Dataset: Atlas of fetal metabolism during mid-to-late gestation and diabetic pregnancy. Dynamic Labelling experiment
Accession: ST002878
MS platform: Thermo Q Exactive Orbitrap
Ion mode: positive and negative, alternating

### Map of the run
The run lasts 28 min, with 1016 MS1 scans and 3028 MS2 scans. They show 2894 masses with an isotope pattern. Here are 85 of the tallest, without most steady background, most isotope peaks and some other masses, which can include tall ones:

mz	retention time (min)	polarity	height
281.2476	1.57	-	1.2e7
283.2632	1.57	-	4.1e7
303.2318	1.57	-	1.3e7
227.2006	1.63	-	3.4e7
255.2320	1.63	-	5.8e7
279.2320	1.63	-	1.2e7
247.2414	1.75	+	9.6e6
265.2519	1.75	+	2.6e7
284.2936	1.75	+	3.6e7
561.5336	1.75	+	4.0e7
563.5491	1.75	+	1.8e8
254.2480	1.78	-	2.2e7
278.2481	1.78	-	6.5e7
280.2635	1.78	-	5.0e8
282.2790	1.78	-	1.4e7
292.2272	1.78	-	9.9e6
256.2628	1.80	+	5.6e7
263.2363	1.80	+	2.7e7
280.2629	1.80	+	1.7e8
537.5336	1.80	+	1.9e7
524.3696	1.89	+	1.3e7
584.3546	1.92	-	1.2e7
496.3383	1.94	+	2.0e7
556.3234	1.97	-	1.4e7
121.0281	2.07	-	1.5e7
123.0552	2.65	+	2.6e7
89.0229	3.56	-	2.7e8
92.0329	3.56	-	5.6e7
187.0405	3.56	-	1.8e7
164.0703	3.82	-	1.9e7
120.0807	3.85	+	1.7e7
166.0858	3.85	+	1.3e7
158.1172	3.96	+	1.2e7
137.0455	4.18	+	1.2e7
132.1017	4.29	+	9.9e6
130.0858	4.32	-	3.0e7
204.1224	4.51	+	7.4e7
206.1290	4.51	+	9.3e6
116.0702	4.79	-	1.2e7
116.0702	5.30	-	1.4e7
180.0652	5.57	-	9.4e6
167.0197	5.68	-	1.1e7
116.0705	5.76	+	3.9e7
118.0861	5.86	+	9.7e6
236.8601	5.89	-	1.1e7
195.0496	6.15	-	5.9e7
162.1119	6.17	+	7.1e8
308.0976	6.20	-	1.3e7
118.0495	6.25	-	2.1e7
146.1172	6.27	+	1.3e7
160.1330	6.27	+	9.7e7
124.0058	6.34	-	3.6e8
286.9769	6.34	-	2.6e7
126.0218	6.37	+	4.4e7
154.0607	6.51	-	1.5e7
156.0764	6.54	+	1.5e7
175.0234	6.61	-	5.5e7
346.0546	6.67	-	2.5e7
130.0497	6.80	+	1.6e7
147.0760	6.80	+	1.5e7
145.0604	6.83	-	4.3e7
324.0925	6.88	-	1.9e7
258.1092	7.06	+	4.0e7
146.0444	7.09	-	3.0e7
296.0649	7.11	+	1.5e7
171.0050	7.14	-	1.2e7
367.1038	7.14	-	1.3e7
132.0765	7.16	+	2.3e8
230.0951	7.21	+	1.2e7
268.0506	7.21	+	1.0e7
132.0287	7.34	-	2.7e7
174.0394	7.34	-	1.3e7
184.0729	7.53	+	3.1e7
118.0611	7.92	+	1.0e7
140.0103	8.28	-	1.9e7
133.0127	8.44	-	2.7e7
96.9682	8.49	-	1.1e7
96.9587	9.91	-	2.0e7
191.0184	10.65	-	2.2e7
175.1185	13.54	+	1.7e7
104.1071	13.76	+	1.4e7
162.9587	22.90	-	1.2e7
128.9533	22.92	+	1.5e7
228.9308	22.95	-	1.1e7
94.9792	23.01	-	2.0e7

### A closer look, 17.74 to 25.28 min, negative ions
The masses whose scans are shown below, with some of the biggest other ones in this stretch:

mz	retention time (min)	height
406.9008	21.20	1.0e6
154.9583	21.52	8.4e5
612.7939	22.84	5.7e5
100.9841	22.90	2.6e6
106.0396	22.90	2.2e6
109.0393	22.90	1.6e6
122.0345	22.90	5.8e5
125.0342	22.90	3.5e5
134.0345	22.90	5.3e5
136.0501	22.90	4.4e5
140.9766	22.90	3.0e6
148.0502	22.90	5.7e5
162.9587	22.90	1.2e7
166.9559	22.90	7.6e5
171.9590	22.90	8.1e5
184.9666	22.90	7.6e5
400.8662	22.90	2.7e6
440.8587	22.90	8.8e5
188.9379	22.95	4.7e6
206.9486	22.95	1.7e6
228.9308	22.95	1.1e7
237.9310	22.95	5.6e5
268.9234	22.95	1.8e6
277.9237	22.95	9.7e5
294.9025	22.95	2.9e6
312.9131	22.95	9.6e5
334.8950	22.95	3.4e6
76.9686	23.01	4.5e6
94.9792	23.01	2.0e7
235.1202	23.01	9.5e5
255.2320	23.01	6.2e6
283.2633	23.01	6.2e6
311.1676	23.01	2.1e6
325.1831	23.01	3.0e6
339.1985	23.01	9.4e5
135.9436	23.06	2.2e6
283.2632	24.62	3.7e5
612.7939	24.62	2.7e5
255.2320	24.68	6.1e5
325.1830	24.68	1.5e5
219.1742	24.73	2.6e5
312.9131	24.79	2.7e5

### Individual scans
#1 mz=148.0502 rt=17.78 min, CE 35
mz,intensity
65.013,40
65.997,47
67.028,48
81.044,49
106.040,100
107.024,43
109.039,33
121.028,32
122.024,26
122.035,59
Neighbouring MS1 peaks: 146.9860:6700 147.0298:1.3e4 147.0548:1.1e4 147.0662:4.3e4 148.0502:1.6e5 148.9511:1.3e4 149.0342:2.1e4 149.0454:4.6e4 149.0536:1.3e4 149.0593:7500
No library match. No formula scored well. Neutral losses: C2H2O to 106.040.

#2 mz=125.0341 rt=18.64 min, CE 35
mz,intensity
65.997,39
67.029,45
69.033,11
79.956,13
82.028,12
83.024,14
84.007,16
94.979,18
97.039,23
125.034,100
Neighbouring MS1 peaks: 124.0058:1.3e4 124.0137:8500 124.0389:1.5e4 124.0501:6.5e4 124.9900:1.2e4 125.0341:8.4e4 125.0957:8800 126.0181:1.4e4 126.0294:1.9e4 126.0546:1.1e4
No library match. No formula scored well. Neutral losses: CO to 97.039, C2H2O to 83.024, HNCO to 82.028.

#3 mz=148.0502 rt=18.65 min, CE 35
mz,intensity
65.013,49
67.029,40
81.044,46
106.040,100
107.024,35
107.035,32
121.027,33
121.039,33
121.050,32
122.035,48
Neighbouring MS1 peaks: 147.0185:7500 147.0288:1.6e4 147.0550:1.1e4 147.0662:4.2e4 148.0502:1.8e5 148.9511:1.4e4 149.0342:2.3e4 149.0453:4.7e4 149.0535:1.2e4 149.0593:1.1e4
Ion formula C7H6N3O-; adduct and structure open. A better scan would help confirm this. Much of the strong signal is not assigned to this ion.

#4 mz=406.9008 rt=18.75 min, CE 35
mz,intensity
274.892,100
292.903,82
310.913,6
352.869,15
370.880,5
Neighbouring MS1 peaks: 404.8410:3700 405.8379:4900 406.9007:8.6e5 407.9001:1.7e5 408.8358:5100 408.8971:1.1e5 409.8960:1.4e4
Reads as inorganic or metal-containing ion. Estimated probability 0.80.

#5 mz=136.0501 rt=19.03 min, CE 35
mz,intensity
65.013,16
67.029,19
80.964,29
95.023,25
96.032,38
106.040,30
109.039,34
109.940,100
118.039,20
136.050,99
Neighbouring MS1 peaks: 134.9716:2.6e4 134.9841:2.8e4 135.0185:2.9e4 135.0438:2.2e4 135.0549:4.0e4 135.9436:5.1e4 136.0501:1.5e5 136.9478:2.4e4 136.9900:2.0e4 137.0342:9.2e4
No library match. No formula scored well. Neutral losses: H2O to 118.039, HCN to 109.039, CH2O to 106.040.

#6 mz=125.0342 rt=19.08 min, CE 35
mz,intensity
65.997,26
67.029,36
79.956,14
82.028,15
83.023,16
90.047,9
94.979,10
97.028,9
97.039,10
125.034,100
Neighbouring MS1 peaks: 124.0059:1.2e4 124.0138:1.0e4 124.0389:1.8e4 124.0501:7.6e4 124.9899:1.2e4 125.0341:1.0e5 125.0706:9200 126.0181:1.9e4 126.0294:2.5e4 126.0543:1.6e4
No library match. No formula scored well. Neutral losses: CO to 97.039, C2H2O to 83.023, HNCO to 82.028.

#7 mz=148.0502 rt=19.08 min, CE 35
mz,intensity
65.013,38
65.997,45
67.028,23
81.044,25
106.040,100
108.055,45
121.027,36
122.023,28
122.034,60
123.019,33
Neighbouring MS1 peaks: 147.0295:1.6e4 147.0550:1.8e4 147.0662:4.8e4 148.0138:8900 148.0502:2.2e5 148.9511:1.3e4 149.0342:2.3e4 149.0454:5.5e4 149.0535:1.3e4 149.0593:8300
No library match. No formula scored well. Neutral losses: C2H2O to 106.040.

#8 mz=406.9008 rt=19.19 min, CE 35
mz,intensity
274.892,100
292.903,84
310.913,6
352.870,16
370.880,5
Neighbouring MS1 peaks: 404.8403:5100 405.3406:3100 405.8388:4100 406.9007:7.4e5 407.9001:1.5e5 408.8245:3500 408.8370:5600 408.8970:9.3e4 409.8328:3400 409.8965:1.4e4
Reads as inorganic or metal-containing ion. Estimated probability 0.80.

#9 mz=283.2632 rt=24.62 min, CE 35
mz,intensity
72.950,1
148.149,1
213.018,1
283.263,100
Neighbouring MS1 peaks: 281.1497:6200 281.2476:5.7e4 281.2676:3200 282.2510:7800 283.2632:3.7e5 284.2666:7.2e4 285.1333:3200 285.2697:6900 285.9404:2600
Ion formula C18H35O2-; adduct and structure open.

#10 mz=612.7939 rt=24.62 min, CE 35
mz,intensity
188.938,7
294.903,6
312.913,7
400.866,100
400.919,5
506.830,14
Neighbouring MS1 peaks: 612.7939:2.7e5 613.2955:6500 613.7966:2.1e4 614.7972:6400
Reads as inorganic or metal-containing ion. Estimated probability 0.80.

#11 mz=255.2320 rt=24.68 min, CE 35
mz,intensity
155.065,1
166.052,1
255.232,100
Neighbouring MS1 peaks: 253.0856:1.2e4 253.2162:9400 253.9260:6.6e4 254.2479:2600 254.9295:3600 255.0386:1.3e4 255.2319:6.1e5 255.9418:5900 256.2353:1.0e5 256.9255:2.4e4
Ion formula C16H31O2-; adduct and structure open. A better scan would help confirm this.

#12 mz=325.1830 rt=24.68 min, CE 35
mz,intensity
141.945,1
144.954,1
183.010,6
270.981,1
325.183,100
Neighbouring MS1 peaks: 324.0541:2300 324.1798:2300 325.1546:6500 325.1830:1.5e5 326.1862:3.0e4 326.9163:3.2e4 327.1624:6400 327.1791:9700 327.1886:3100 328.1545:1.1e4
Ion formula probably C18H29O3S-.

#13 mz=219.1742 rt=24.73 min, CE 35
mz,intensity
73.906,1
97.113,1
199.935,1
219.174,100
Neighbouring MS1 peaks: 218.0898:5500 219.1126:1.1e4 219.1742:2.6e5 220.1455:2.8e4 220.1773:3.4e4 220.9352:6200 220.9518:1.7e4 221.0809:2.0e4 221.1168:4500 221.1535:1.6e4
Ion formula probably C15H23O-.

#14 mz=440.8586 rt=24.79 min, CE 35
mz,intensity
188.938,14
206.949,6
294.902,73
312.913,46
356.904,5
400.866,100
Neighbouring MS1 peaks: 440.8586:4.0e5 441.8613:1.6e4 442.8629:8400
Reads as inorganic or metal-containing ion. Estimated probability 0.80.

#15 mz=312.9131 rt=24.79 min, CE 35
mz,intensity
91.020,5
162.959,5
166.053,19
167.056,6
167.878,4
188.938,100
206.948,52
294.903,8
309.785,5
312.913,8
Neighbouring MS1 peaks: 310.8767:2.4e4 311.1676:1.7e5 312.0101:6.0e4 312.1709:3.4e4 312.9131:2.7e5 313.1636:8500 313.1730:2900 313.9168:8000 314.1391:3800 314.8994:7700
Reads as inorganic or metal-containing ion. Estimated probability 0.80.

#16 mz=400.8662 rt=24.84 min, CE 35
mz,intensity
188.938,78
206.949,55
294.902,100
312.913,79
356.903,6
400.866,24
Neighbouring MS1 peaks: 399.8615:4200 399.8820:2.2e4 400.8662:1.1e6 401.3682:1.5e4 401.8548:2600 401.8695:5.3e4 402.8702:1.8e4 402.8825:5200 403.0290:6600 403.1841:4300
Reads as inorganic or metal-containing ion. Estimated probability 0.80.

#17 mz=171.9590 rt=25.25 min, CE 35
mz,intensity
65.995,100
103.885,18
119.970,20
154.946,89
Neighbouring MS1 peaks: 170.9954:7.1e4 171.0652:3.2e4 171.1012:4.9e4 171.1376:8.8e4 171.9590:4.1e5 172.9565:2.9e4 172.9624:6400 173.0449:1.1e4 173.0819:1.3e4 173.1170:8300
Reads as inorganic or metal-containing ion. Estimated probability 0.65.

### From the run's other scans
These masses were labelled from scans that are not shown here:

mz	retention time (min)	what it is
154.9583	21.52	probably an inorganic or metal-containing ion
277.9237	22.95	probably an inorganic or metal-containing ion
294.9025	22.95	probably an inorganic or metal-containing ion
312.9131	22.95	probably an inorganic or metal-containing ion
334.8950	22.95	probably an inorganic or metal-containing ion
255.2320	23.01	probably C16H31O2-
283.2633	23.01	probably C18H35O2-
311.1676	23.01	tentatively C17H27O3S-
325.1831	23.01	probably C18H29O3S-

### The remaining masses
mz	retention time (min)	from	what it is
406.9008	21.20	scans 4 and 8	probably an inorganic or metal-containing ion
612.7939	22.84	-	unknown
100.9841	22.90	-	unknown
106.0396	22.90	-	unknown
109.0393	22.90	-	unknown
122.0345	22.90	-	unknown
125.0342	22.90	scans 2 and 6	unknown
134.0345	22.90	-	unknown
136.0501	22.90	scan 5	unknown
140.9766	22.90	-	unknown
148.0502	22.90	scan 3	probably C7H6N3O- (the spectrum may be mixed)
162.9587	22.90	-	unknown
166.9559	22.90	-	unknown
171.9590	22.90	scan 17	probably an inorganic or metal-containing ion
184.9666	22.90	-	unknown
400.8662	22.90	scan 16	probably an inorganic or metal-containing ion
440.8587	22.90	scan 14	probably an inorganic or metal-containing ion
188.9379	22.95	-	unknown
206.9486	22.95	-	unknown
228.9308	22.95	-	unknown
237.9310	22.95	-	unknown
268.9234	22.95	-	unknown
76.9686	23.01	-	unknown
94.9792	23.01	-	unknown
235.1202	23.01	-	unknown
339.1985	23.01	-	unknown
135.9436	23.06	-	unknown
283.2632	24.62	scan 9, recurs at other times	probably C18H35O2- (perhaps background, or a peak's tail)
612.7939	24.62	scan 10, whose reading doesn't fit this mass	unknown
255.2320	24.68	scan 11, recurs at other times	probably C16H31O2- (perhaps background, or a peak's tail)
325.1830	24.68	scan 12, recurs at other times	tentatively C18H29O3S- (perhaps background, or a peak's tail)
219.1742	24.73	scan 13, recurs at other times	tentatively C15H23O- (perhaps background, or a peak's tail)
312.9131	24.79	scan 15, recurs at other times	probably an inorganic or metal-containing ion (perhaps background, or a peak's tail)